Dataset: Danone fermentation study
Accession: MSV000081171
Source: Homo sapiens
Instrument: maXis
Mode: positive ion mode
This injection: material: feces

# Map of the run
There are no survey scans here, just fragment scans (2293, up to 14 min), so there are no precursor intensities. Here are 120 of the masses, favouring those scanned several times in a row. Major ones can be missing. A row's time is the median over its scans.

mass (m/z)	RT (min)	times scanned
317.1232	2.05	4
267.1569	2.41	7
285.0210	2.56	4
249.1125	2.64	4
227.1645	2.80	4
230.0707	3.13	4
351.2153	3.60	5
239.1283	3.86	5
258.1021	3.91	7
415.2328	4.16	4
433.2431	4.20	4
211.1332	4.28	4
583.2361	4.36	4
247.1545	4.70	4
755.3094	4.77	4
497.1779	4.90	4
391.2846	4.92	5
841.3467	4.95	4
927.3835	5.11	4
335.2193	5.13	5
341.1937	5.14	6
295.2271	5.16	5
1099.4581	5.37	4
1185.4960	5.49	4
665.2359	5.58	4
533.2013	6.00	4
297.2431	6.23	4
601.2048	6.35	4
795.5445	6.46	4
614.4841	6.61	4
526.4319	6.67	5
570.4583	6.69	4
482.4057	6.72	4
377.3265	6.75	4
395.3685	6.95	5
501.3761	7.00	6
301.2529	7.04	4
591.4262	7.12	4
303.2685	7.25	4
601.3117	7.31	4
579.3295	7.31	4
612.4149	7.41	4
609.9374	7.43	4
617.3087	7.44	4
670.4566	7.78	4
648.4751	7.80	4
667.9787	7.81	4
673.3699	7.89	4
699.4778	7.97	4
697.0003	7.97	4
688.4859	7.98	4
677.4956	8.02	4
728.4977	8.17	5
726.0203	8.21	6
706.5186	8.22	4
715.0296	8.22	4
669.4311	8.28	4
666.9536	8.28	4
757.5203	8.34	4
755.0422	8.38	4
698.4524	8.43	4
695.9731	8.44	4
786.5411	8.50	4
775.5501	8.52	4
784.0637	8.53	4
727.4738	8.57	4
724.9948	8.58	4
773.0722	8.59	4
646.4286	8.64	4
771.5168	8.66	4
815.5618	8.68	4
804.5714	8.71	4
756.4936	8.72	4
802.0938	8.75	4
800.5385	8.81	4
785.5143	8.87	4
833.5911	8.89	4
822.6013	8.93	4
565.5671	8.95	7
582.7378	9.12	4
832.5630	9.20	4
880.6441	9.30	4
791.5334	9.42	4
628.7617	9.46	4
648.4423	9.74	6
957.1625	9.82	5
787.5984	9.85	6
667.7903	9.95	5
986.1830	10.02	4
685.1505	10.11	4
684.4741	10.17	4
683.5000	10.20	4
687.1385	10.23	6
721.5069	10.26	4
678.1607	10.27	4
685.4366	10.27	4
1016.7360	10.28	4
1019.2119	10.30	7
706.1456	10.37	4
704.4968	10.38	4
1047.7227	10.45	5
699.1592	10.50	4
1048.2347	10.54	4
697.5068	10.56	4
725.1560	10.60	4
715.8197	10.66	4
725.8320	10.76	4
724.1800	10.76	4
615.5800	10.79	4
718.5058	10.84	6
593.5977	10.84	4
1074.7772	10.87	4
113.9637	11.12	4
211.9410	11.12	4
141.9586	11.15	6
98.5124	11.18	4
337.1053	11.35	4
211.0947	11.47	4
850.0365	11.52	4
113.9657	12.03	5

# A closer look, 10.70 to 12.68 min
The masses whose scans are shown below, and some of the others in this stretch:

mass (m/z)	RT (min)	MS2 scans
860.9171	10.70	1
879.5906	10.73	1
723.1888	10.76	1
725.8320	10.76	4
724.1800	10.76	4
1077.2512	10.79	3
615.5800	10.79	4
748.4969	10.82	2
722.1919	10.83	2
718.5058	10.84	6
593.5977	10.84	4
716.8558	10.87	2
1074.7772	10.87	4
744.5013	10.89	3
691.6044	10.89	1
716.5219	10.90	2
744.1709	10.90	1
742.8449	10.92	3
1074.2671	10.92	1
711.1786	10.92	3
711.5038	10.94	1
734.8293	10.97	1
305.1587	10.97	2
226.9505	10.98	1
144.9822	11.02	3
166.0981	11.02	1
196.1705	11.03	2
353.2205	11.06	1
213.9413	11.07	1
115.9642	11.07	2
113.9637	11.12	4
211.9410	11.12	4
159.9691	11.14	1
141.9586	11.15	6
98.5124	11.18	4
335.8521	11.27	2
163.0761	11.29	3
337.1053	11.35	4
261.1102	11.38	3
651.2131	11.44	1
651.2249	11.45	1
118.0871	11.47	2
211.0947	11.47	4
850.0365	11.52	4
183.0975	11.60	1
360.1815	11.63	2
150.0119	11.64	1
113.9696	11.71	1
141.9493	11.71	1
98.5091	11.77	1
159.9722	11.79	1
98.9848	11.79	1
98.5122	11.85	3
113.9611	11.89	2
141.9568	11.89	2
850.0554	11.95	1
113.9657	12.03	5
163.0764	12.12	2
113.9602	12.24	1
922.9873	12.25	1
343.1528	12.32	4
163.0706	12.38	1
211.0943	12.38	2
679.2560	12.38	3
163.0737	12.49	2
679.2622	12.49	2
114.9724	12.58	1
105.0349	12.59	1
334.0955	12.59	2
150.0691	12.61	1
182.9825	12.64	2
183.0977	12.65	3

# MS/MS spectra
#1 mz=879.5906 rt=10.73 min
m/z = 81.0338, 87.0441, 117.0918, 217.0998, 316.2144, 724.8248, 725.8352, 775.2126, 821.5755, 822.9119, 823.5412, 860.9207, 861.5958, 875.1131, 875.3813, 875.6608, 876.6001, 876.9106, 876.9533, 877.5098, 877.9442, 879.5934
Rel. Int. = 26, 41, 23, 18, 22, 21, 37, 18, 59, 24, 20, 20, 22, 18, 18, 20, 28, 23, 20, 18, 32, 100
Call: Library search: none. Formula: undetermined. Fragments with one fitting formula: 87.0441 C4H7O2+, 81.0338 C5H5O+.

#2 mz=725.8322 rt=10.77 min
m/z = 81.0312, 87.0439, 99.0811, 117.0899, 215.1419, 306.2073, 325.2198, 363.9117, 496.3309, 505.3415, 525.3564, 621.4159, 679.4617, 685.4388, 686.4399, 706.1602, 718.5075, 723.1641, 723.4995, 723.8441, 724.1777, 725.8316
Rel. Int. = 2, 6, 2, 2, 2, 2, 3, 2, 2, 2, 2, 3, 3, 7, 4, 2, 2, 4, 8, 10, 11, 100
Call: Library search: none. Formula: undetermined. Fragments with one fitting formula: 99.0811 C6H11O+, 87.0439 C4H7O2+.

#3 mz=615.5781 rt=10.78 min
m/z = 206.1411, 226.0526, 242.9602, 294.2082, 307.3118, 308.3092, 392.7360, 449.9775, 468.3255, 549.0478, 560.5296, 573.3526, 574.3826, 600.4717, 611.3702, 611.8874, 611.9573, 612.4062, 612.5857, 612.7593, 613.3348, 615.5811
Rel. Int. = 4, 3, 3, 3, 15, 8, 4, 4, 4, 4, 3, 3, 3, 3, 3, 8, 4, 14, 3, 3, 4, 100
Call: Best ion formula, uncertain: C38H76N2NaO2+. Another ion of the same compound would help confirm this.

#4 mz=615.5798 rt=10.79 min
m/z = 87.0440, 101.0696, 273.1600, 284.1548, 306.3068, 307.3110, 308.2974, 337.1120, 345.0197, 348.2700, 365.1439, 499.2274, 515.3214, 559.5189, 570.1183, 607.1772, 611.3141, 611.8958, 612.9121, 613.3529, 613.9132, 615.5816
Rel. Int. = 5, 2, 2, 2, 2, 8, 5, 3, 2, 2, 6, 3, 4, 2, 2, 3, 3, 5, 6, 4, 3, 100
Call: Best ion formula, uncertain: C38H76N2NaO2+. Another ion of the same compound would help confirm this.

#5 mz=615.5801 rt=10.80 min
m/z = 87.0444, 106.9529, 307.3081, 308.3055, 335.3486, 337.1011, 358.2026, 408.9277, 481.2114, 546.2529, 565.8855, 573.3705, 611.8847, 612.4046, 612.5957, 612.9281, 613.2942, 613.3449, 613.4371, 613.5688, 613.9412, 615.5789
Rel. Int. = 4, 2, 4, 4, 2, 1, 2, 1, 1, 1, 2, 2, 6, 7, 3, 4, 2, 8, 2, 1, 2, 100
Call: Best ion formula, uncertain: C38H76N2NaO2+. Another ion of the same compound would help confirm this.

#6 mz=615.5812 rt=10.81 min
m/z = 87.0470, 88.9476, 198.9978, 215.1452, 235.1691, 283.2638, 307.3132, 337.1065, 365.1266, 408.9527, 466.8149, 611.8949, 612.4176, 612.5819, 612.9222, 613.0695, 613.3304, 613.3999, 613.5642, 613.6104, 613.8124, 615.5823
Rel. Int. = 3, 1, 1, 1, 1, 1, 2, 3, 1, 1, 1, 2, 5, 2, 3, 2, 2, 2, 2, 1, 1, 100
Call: Best ion formula, uncertain: C38H76N2NaO2+. Another ion of the same compound would help confirm this.

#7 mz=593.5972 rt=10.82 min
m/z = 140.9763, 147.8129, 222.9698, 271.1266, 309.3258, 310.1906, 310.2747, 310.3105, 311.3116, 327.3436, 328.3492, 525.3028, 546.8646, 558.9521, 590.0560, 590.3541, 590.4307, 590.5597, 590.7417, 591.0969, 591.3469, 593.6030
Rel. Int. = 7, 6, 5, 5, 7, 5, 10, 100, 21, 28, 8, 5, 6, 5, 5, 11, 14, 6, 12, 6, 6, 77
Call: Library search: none. Tentative formulas, best first: C38H77N2O2+ 0.15.

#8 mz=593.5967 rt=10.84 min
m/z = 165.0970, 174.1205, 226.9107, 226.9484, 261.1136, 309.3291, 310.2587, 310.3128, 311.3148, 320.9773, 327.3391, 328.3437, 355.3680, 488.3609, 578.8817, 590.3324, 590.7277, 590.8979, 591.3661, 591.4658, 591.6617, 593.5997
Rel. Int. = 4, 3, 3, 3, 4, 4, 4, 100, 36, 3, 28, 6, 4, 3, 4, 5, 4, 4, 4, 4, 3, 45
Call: The ion is C38H77N2O2+. This scan alone may not settle the call.

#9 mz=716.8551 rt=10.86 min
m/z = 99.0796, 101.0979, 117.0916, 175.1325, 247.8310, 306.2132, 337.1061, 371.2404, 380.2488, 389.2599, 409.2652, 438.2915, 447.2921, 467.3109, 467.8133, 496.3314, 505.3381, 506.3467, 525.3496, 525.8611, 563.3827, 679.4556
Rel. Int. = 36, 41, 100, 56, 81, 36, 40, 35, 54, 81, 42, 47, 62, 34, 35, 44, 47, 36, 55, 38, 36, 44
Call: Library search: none. Formula: undetermined. Fragments with one fitting formula: 117.0916 C6H13O2+.

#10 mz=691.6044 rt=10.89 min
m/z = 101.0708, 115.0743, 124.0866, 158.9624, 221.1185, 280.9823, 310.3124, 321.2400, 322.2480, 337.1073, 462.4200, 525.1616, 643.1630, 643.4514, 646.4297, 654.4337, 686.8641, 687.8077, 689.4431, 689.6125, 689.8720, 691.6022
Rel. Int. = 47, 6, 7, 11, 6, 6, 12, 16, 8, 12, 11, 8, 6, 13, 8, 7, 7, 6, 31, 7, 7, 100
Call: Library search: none. Formula: undetermined. Fragments with one fitting formula: 124.0866 C6H10N3+, 101.0708 C4H9N2O+.

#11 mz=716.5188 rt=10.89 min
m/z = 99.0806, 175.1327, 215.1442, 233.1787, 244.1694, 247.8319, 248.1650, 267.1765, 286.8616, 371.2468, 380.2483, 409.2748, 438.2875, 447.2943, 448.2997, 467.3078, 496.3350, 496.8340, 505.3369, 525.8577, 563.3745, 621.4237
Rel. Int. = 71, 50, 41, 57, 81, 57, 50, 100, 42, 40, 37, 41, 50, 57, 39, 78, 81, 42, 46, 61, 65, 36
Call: Best ion formula, uncertain: C35H74NO13+. The call may need more than this one scan.

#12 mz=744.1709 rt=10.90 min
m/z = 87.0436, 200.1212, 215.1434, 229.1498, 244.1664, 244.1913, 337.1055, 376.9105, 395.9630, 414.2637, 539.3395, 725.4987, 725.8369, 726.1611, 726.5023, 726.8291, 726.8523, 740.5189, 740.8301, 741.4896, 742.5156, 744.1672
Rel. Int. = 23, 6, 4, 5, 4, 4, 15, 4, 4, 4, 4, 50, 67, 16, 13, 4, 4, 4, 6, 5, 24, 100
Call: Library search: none. Formula: undetermined. Neutral losses: H2O to 726.1611. Fragments with one fitting formula: 87.0436 C4H7O2+.

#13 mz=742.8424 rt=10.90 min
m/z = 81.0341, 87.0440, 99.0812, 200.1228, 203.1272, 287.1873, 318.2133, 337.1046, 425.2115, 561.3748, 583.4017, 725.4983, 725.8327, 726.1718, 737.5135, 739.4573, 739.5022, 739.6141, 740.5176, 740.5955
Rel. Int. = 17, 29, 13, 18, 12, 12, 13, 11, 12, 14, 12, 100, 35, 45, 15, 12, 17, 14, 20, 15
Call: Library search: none. Formula: undetermined. Fragments with one fitting formula: 99.0812 C6H11O+, 87.0440 C4H7O2+, 81.0341 C5H5O+.

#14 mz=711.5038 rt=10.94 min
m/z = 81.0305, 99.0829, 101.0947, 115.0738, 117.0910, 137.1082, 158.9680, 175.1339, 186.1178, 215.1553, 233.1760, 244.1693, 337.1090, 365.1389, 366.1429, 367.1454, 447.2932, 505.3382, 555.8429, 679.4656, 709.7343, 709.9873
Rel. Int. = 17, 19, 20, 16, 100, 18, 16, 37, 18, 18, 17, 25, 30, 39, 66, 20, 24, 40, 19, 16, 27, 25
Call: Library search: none. Tentative formulas, best first: C37H73N2NaO7P+ 0.08. Fragments with one fitting formula: 117.0910 C6H13O2+.

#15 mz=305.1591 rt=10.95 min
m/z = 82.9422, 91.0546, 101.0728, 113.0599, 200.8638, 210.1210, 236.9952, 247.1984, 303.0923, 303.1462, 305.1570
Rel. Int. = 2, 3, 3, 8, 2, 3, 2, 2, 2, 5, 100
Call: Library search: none. Formula: undetermined. Fragments with one fitting formula: 113.0599 C6H9O2+, 91.0546 C7H7+. Commonly read as 91.0546 (benzyl or tropylium), though other structures fit.

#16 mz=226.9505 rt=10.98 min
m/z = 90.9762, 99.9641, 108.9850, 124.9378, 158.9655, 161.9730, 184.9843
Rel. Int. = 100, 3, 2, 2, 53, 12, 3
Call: Likely salt cluster ion. Estimated probability 0.80.

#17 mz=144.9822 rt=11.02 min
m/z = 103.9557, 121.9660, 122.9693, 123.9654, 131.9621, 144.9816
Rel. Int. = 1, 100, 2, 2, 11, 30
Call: Likely inorganic or metal-containing ion. Estimated probability 0.80.

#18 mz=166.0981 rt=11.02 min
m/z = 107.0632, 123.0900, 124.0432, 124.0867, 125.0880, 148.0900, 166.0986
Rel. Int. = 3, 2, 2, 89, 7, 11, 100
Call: Best ion formula, uncertain: C8H12N3O+. This scan alone may not settle the call. Estimated probability 0.52.
Assigned peaks:
  124.0867: C6H10N3+ (loss of C2H2O)
  166.0986: C8H12N3O+ (precursor)

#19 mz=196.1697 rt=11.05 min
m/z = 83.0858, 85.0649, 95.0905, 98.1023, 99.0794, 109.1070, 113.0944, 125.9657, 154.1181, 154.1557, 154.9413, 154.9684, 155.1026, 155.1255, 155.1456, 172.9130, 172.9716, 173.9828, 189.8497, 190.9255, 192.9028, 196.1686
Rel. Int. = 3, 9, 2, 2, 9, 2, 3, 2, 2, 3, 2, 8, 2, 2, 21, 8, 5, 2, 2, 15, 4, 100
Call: Best ion formula, uncertain: C12H22NO+.

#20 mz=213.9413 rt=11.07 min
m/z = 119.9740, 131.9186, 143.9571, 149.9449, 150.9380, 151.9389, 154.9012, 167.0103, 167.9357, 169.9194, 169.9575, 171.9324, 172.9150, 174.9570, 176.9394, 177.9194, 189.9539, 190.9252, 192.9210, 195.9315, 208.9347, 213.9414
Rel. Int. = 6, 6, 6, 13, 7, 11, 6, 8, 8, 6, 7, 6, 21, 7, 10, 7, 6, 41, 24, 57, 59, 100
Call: Likely inorganic or metal-containing ion. Estimated probability 0.65.

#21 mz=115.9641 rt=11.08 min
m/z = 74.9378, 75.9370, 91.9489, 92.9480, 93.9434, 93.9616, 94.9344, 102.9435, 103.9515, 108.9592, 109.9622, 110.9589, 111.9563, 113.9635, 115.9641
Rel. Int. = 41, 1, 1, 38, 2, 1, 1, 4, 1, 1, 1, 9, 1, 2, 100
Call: Likely inorganic or metal-containing ion. Estimated probability 0.80.

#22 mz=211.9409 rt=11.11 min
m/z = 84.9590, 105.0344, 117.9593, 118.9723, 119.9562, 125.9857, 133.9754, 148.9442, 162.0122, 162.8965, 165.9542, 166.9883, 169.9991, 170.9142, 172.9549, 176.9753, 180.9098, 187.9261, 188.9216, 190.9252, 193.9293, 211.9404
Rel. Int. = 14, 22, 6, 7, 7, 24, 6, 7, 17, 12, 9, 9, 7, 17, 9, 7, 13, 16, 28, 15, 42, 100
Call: Likely inorganic or metal-containing ion. Estimated probability 0.65.

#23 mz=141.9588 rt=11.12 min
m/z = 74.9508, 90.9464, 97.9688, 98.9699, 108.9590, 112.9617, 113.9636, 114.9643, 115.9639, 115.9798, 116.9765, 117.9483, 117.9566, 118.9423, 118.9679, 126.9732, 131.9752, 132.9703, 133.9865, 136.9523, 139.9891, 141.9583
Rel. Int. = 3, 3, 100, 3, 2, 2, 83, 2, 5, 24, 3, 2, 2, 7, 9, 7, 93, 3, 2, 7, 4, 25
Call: Likely inorganic or metal-containing ion. Estimated probability 0.80.

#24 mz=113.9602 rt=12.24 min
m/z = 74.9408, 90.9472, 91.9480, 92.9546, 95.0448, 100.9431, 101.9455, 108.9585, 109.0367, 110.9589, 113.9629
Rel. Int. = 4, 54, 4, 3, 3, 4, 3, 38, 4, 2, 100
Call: Likely inorganic or metal-containing ion. Estimated probability 0.80.

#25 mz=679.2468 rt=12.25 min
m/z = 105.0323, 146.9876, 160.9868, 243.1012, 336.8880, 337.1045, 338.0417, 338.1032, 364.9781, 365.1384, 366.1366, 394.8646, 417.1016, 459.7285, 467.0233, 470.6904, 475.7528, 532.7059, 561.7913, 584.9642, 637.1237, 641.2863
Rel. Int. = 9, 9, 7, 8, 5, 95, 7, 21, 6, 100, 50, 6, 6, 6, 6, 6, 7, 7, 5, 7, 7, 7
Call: Best ion formula, uncertain: C35H35N8O5S+. This scan alone may not settle the call. Estimated probability 0.73.
Assigned peaks:
  417.1016: C22H17N4O3S+
Structure candidates for C35H34N8O5S [M+H]+, most likely first:
  [C-]#[N+]C(=Cc1cc2c(s1)-c1ccc(N(C)CCOC(=O)NCc3ccc(COc4nc(N)nc5nc[nH]c45)cc3)cc1C2(C)C)C(=O)OC 0.13
  COC(=O)C(C#N)=Cc1cc2c(s1)-c1ccc(N(C)CCOC(=O)NCc3ccc(COc4nc(N)nc5nc[nH]c45)cc3)cc1C2(C)C 0.07
  something else 0.80

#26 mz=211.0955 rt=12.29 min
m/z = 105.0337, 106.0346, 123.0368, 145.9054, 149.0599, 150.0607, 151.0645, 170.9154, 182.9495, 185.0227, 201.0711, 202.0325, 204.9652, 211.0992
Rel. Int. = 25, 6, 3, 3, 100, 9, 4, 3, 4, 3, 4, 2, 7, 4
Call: Likely 2-(2-Hydroxyethoxy)ethyl benzoate, O=C(OCCOCCO)c1ccccc1 (C11H14O4, [M+H]+). Estimated probability 0.71. Class: Benzene and substituted derivatives. This scan alone may not settle the call.
Assigned peaks:
  105.0337: C7H5O+ benzoyl
  149.0599: C9H9O2+ (*CCOC(=O)c1ccccc1)
Structure candidates for C11H14O4 [M+H]+, most likely first:
  2-(2-Hydroxyethoxy)ethyl benzoate, O=C(OCCOCCO)c1ccccc1 0.71
  something else 0.29

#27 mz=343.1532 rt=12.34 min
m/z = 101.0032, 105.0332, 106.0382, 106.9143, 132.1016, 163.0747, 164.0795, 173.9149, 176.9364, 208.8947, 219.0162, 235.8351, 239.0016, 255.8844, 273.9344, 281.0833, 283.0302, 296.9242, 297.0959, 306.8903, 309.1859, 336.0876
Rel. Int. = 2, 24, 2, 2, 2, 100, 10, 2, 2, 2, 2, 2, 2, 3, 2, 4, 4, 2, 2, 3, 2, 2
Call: [M+H]+ of C20H22O5; probably Di(propylene glycol) dibenzoate, CC(COCC(C)OC(=O)c1ccccc1)OC(=O)c1ccccc1 or a near isomer. Estimated probability 0.79. Class: Benzene and substituted derivatives. This scan alone may not settle the call.
Assigned peaks:
  105.0332: C7H5O+
  163.0747: C10H11O2+
Structure candidates for C20H22O5 [M+H]+, most likely first:
  Di(propylene glycol) dibenzoate, CC(COCC(C)OC(=O)c1ccccc1)OC(=O)c1ccccc1 0.39
  2-(2-benzoyloxypropoxy)propyl benzoate, CC(COC(=O)c1ccccc1)OCC(C)OC(=O)c1ccccc1 0.09
  3-(3-benzoyloxypropoxy)propyl benzoate, O=C(OCCCOCCCOC(=O)c1ccccc1)c1ccccc1 0.08
  2-(1-benzoyloxypropan-2-yloxy)propyl benzoate, CC(COC(=O)c1ccccc1)OC(C)COC(=O)c1ccccc1 0.07
  something else 0.37

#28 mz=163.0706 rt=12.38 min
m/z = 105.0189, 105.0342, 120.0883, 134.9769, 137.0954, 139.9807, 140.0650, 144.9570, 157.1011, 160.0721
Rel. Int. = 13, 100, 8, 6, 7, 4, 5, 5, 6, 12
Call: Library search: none. Formula: undetermined. Fragments with one fitting formula: 105.0189 C3H5O4+.

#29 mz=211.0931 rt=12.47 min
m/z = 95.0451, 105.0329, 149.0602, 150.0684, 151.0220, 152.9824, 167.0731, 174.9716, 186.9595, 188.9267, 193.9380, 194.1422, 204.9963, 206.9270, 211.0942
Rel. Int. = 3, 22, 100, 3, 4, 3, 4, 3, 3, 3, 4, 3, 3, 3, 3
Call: Best ion formula, uncertain: C9H16NaO4+. This scan alone may not settle the call.

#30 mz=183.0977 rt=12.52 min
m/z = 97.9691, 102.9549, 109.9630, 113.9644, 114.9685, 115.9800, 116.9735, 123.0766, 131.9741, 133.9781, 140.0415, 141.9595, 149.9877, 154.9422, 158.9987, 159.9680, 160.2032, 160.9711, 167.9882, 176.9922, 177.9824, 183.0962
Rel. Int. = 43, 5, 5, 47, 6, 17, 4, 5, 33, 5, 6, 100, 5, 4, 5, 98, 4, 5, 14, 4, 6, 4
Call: Likely inorganic or metal-containing ion. Estimated probability 0.80.

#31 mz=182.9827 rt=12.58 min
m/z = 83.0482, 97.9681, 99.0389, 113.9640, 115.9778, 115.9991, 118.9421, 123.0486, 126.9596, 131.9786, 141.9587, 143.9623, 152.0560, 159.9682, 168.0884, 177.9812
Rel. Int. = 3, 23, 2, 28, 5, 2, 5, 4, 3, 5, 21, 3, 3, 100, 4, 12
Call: Likely inorganic or metal-containing ion. Estimated probability 0.80.

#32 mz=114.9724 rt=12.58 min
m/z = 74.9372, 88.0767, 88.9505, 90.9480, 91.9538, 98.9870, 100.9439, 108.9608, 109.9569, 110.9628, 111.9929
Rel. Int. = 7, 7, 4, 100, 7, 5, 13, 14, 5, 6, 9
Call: Likely inorganic or metal-containing ion. Estimated probability 0.80.

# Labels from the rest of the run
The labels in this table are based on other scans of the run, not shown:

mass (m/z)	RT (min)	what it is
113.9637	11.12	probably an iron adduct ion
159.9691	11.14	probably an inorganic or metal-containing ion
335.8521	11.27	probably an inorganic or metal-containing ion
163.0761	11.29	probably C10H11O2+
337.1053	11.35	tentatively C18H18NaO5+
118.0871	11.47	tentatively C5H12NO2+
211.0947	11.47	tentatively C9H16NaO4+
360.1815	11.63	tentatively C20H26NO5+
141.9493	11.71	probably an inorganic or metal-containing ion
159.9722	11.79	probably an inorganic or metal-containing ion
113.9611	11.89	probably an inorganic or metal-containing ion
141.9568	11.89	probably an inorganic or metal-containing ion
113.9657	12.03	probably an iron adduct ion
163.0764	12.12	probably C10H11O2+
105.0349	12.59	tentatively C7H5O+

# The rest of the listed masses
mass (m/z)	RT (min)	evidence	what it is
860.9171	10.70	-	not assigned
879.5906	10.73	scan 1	not assigned
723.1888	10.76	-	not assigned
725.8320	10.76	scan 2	not assigned
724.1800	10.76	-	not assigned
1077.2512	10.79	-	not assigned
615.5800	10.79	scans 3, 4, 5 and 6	tentatively C38H76N2NaO2+
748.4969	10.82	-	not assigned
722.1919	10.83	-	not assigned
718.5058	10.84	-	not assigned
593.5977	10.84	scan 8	probably C38H77N2O2+
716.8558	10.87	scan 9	not assigned
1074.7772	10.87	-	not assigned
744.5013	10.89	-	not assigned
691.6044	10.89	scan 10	not assigned
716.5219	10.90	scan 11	tentatively C35H74NO13+
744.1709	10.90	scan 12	not assigned
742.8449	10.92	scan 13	not assigned
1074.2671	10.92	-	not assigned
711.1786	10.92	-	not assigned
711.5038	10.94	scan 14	not assigned
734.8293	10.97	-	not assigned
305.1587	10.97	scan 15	not assigned
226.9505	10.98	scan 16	probably a salt cluster ion
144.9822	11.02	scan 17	probably an inorganic or metal-containing ion
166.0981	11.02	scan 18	tentatively C8H12N3O+
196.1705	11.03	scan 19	tentatively C12H22NO+
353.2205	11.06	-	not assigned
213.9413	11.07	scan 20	probably an inorganic or metal-containing ion
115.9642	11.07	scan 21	probably an inorganic or metal-containing ion
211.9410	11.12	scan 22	probably an inorganic or metal-containing ion
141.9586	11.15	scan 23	probably an inorganic or metal-containing ion
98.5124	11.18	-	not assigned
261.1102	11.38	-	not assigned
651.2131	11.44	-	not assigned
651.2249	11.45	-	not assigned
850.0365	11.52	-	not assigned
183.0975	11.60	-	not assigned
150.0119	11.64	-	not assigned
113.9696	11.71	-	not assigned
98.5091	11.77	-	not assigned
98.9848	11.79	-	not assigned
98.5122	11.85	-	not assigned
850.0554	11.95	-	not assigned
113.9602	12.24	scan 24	probably an inorganic or metal-containing ion
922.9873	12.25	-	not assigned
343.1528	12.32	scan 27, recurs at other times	likely Di(propylene glycol) dibenzoate or an isomer, C20H22O5 [M+H]+, usually a lab contaminant (perhaps background, or a peak's tail)
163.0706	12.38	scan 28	not assigned
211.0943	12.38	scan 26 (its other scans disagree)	likely 2-(2-Hydroxyethoxy)ethyl benzoate, C11H14O4 [M+H]+, usually a lab contaminant
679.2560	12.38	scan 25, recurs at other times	tentatively C35H35N8O5S+ (perhaps background, or a peak's tail)
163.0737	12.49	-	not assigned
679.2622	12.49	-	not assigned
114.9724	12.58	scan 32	probably an inorganic or metal-containing ion
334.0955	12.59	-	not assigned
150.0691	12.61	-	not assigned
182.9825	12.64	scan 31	probably an inorganic or metal-containing ion
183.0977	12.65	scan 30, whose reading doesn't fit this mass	not assigned